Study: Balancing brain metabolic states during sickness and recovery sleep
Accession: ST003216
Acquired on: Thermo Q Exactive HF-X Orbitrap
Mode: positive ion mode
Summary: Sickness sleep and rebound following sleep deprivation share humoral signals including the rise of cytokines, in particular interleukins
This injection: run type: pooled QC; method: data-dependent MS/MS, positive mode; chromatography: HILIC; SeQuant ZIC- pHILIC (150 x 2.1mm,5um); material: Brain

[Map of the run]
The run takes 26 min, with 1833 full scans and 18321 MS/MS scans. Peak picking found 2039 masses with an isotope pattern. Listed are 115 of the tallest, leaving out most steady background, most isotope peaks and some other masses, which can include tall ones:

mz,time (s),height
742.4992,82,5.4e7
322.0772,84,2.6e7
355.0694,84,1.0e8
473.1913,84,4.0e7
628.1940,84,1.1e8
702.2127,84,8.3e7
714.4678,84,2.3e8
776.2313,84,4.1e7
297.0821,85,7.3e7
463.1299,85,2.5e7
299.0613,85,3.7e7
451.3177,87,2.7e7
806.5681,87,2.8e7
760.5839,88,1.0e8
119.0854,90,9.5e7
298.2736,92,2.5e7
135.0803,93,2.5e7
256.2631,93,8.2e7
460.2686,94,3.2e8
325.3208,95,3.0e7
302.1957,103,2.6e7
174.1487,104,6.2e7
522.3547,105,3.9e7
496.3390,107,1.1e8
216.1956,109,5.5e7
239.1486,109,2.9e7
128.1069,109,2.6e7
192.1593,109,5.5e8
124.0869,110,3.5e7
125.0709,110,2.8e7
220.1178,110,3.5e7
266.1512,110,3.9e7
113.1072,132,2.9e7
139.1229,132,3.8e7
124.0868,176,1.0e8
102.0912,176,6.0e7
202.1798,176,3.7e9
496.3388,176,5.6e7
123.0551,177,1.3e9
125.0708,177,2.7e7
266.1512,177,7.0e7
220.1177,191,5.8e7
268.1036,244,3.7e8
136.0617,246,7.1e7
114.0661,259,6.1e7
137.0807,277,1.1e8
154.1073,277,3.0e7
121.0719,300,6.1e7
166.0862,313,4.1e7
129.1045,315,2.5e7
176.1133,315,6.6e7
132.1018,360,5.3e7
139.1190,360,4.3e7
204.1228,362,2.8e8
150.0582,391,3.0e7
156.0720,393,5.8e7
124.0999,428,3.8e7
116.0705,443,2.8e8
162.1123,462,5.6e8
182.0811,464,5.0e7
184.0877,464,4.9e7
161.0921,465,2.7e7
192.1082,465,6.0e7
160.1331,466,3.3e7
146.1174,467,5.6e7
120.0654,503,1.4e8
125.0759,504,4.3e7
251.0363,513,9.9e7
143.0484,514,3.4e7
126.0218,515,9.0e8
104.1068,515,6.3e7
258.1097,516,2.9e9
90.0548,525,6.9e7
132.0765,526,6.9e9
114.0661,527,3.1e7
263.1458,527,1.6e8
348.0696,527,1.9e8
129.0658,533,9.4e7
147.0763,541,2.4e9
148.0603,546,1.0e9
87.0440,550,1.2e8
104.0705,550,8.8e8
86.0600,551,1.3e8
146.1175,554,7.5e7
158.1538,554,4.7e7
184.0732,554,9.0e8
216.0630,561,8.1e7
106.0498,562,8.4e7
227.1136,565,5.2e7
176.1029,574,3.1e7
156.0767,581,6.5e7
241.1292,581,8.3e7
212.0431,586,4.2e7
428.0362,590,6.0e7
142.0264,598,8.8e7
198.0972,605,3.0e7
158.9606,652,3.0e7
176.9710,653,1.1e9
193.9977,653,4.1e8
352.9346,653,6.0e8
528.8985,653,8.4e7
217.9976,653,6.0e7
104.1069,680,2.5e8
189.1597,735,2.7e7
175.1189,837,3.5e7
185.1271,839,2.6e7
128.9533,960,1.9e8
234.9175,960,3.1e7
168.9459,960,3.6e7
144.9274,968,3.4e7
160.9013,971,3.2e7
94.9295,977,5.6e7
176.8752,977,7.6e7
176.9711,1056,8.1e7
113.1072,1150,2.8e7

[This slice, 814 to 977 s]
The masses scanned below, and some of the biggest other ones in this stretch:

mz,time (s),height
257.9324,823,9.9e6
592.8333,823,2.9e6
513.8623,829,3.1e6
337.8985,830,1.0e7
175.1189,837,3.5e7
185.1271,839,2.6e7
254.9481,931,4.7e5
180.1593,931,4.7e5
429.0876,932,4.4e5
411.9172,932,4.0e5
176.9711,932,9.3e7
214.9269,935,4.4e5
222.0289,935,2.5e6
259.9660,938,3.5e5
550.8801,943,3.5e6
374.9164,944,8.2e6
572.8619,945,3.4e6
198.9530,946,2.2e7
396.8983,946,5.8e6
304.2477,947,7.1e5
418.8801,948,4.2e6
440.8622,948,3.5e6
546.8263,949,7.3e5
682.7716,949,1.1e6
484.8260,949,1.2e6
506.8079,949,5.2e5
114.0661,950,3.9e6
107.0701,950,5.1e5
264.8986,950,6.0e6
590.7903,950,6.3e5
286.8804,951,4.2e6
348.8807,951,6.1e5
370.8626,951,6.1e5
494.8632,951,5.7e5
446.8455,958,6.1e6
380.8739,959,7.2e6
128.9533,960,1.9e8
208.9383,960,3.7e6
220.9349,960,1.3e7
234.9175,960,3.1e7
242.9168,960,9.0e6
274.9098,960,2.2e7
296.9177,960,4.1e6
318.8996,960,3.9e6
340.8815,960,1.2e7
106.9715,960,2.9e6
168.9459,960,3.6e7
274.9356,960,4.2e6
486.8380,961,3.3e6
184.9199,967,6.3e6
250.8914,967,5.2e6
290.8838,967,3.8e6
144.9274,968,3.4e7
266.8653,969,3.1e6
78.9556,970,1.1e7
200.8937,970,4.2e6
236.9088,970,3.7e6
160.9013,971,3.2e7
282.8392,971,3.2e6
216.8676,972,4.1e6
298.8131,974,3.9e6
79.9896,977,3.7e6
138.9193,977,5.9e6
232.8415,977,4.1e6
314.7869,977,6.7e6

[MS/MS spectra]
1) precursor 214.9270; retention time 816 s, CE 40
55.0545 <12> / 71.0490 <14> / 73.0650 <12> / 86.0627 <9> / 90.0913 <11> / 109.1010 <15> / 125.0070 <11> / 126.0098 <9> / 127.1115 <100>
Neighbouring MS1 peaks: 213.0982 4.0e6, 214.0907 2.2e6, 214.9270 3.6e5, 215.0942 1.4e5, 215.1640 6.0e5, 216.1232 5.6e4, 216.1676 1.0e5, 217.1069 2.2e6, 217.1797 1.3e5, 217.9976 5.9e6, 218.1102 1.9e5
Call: The ion is CH6KO6P2+. This ion alone may not settle the call. The spectrum may be mixed.

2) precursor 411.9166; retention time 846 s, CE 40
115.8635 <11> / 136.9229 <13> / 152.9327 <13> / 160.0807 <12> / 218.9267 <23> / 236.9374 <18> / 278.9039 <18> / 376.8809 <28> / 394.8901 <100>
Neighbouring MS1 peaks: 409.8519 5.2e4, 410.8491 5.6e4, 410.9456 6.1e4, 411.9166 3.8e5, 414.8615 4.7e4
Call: Likely inorganic or metal-containing ion.

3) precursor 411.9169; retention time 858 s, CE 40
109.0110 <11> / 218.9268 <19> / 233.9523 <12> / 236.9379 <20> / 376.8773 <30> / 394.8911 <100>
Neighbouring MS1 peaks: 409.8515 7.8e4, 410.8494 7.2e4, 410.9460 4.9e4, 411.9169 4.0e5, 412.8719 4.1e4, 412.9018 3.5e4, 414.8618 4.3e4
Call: Likely inorganic or metal-containing ion.

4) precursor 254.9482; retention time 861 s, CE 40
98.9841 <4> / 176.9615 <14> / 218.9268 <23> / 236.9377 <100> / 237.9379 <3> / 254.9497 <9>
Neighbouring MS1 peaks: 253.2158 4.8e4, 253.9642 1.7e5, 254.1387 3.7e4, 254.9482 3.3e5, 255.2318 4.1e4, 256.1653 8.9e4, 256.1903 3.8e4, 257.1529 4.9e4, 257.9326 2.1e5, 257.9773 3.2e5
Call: Likely inorganic or metal-containing ion.

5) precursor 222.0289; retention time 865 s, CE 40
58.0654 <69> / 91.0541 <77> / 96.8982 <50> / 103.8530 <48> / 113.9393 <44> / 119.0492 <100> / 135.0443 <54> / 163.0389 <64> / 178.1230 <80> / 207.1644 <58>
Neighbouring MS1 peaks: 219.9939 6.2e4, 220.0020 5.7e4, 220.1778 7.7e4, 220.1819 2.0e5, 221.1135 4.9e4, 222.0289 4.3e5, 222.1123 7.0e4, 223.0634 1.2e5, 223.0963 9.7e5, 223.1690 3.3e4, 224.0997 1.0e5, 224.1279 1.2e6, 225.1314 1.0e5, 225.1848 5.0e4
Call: Tentative composition C5H14KNO4P+. This ion alone may not settle the call.

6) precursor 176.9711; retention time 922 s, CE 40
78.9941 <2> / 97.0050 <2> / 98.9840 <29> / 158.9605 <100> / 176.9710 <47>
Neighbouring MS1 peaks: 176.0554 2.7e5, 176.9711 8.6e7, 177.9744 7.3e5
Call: [M+H]+ of CH6O6P2; best candidate, uncertain: Medronic acid, O=P(O)(O)CP(=O)(O)O.
Assigned peaks:
- 158.9605 CH5O5P2+ (H2O lost)
- 176.9710 CH7O6P2+ precursor
Chance of each structure for CH6O6P2 [M+H]+:
- 0.51 Medronic acid, O=P(O)(O)CP(=O)(O)O
- 0.49 not listed

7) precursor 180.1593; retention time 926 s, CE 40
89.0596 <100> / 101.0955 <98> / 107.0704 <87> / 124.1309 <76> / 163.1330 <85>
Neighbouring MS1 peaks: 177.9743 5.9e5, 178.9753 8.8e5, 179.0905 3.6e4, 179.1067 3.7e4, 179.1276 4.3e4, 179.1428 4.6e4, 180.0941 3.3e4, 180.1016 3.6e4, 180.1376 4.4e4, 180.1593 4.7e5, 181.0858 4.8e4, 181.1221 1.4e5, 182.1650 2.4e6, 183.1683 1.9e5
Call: The ion is C8H22NO3+.
Assigned peaks:
- 89.0596 C4H9O2+
- 101.0955 C6H13O+
- 107.0704 C4H11O3+ (C4H11N lost)
- 163.1330 C8H19O3+ (NH3 lost)

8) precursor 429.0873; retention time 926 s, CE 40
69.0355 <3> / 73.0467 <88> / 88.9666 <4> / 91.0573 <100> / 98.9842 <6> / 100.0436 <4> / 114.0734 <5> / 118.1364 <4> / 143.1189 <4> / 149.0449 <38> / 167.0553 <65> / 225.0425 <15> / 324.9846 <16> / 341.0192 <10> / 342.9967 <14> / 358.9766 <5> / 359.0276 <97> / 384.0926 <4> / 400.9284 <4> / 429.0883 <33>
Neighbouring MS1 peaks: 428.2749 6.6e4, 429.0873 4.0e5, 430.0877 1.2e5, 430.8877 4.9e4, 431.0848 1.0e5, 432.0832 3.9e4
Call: Likely siloxane background ion.

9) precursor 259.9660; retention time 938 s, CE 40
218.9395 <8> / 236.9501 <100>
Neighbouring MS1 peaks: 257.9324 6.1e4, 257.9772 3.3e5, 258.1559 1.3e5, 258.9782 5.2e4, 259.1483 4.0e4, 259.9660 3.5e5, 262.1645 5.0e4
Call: Likely inorganic or metal-containing ion.

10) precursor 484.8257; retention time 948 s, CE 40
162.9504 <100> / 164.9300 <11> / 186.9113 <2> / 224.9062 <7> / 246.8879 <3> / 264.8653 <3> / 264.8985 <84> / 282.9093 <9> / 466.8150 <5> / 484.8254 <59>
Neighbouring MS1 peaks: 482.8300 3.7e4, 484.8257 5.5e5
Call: Likely inorganic or metal-containing ion.

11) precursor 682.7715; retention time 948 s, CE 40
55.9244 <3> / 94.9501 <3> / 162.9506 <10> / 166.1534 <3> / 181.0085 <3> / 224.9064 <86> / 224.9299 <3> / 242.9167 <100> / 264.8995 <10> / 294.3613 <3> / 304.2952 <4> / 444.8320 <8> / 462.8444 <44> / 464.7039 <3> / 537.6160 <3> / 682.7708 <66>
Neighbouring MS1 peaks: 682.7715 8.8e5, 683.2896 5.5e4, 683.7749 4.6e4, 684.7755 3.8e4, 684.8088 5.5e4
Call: Likely inorganic or metal-containing ion.

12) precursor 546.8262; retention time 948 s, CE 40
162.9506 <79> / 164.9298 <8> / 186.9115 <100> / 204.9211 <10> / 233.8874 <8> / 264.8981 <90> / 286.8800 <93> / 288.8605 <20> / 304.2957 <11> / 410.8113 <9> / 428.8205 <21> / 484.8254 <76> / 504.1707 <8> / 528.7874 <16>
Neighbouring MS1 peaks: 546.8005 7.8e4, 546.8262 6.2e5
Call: Likely inorganic or metal-containing ion.

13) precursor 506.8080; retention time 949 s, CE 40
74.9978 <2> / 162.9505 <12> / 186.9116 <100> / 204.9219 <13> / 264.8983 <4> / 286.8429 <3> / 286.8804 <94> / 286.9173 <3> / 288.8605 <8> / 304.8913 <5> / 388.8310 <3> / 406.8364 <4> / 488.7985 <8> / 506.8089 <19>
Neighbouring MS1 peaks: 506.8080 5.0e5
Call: Likely inorganic or metal-containing ion.

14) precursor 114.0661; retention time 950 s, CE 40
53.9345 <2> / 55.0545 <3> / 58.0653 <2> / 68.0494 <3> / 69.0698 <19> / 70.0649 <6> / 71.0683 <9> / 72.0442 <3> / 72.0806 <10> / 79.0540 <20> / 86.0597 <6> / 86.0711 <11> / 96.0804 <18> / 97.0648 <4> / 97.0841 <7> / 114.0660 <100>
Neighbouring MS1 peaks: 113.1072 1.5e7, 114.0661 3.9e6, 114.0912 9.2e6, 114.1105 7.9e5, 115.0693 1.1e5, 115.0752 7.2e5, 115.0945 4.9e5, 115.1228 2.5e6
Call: C4H8N3O+; most likely C4H7N3O as [M+H]+. No structure assigned. The spectrum may be mixed.

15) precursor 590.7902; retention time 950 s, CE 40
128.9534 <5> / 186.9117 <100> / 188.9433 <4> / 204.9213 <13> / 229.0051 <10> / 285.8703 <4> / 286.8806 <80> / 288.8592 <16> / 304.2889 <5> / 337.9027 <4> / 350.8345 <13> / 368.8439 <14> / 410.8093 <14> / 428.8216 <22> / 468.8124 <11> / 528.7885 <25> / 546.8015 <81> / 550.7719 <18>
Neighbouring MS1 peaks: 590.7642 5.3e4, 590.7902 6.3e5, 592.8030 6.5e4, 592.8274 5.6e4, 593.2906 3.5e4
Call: Likely inorganic or metal-containing ion.

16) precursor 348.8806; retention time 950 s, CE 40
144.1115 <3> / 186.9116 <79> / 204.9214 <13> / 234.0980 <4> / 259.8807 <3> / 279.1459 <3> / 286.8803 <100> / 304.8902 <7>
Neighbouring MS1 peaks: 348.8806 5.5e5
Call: Likely inorganic or metal-containing ion.

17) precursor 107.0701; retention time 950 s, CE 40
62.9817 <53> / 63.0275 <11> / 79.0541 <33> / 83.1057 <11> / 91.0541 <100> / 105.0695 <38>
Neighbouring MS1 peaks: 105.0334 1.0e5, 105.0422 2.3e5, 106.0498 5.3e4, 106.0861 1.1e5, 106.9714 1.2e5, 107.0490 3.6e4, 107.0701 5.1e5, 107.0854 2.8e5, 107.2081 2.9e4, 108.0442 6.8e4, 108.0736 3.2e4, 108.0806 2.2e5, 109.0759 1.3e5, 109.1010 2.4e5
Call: C4H11O3+; most likely C4H10O3 as [M+H]+. No structure assigned. Some main peaks are unassigned, so the spectrum may be mixed.

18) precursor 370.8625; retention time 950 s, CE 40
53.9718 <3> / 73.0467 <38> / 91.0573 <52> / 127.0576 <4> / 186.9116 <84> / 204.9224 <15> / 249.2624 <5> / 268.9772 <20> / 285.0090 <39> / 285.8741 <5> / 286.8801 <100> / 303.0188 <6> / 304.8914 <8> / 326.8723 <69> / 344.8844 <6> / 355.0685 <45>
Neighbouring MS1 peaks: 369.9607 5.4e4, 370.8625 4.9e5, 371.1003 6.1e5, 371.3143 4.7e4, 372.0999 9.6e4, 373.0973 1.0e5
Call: Likely inorganic or metal-containing ion. The spectrum may be mixed.

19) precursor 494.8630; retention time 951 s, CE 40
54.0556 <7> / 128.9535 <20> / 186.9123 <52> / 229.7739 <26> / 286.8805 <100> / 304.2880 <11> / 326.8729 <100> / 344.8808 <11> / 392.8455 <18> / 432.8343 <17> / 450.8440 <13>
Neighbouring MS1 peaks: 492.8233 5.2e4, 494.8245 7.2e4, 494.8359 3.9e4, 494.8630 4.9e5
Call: Likely inorganic or metal-containing ion.

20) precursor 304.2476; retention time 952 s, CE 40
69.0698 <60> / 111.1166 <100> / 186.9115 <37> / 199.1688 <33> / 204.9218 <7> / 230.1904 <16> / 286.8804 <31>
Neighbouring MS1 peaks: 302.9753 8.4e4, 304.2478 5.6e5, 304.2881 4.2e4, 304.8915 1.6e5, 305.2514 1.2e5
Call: [M+NH4]+ of C16H30O4; probably 2,2,4-Trimethyl-1,3-pentadienol diisobutyrate, CC(C)C(=O)OCC(C)(C)C(OC(=O)C(C)C)C(C)C or a near isomer. Class: Carboxylic acids and derivatives.
Assigned peaks:
- 69.0698 C5H9+
- 111.1166 C8H15+ (C8H19NO4 lost)
- 199.1688 C12H23O2+ (C4H11NO2 lost)
Chance of each structure for C16H30O4 [M+NH4]+:
- 0.43 2,2,4-Trimethyl-1,3-pentadienol diisobutyrate, CC(C)C(=O)OCC(C)(C)C(OC(=O)C(C)C)C(C)C
- 0.57 not listed

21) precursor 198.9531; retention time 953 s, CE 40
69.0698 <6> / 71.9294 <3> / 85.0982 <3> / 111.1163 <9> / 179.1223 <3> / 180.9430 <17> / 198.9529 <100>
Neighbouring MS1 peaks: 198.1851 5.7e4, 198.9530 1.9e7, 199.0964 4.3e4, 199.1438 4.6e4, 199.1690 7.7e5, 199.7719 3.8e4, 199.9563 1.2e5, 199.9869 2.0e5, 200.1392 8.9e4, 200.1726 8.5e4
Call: [M+Na]+ of CH6O6P2, probably Medronic acid, O=P(O)(O)CP(=O)(O)O.

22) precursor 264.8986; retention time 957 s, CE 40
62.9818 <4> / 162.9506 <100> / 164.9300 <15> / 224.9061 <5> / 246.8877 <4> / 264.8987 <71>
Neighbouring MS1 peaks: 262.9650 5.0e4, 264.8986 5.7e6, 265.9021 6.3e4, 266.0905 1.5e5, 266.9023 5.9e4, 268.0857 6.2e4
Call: Likely inorganic or metal-containing ion.

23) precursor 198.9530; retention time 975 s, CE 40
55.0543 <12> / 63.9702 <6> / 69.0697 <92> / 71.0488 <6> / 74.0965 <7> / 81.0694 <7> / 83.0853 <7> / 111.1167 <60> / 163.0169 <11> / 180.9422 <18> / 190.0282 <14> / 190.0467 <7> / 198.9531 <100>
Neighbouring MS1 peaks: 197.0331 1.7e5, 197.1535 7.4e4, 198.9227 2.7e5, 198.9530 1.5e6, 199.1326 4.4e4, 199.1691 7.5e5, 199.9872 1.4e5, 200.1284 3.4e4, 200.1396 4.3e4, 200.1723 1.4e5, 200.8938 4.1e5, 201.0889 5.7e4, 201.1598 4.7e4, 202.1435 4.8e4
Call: The ion is CH6NaO6P2+. Some main peaks are unassigned, so the spectrum may be mixed.

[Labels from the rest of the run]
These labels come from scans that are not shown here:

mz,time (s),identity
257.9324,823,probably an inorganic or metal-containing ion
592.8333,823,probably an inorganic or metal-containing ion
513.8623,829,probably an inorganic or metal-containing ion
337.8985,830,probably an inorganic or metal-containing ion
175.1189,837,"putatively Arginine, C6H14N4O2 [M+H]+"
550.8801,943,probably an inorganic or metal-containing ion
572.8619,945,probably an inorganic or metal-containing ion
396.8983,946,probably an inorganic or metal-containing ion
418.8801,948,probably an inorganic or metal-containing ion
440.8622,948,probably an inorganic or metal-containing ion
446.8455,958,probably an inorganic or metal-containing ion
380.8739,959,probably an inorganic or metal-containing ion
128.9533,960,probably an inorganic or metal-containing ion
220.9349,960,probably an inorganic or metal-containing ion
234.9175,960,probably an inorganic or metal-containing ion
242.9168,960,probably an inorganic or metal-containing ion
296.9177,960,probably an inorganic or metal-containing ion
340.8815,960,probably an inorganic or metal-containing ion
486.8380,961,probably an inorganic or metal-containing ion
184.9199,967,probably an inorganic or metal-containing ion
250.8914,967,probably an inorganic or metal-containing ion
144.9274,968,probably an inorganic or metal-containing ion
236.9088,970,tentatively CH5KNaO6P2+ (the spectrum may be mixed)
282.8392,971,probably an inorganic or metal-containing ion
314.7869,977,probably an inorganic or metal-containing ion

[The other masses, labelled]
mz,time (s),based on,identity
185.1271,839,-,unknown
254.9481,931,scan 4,probably an inorganic or metal-containing ion
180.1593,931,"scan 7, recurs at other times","C8H22NO3+ (perhaps background, or a peak's tail)"
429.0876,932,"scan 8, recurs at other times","probably a siloxane background ion (perhaps background, or a peak's tail)"
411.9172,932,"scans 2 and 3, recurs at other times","probably an inorganic or metal-containing ion (perhaps background, or a peak's tail)"
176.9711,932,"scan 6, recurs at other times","tentatively Medronic acid, CH6O6P2 [M+H]+ (perhaps background, or a peak's tail)"
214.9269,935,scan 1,probably CH6KO6P2+ (the spectrum may be mixed)
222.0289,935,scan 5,tentatively C5H14KNO4P+
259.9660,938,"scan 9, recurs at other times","probably an inorganic or metal-containing ion (perhaps background, or a peak's tail)"
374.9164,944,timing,probably [2M+Na]+ of the molecule that gives 198.9530 (likely Medronic acid)
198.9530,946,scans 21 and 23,"likely Medronic acid, CH6O6P2 [M+Na]+"
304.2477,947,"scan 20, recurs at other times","likely 2,2,4-Trimethyl-1,3-pentadienol diisobutyrate or an isomer, C16H30O4 [M+NH4]+, usually a lab contaminant (perhaps background, or a peak's tail)"
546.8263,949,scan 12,probably an inorganic or metal-containing ion
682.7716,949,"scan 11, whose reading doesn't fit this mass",unknown
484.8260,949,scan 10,probably an inorganic or metal-containing ion
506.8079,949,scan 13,probably an inorganic or metal-containing ion
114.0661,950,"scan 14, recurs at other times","probably C4H7N3O [M+H]+ (the spectrum may be mixed) (perhaps background, or a peak's tail)"
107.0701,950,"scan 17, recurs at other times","probably C4H10O3 [M+H]+ (the spectrum may be mixed) (perhaps background, or a peak's tail)"
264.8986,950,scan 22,probably an inorganic or metal-containing ion
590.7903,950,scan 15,probably an inorganic or metal-containing ion
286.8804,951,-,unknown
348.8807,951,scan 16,probably an inorganic or metal-containing ion
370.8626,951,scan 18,probably an inorganic or metal-containing ion
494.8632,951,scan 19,probably an inorganic or metal-containing ion
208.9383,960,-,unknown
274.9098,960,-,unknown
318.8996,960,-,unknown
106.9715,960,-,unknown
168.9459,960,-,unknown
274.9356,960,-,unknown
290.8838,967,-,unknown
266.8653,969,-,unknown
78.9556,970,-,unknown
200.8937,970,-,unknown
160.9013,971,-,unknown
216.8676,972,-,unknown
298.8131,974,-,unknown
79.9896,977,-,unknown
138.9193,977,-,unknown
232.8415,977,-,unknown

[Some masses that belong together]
- At 946 s, 2 masses probably come from one molecule, likely Medronic acid (CH6O6P2): 198.9530 [M+Na]+ and 374.9164 [2M+Na]+.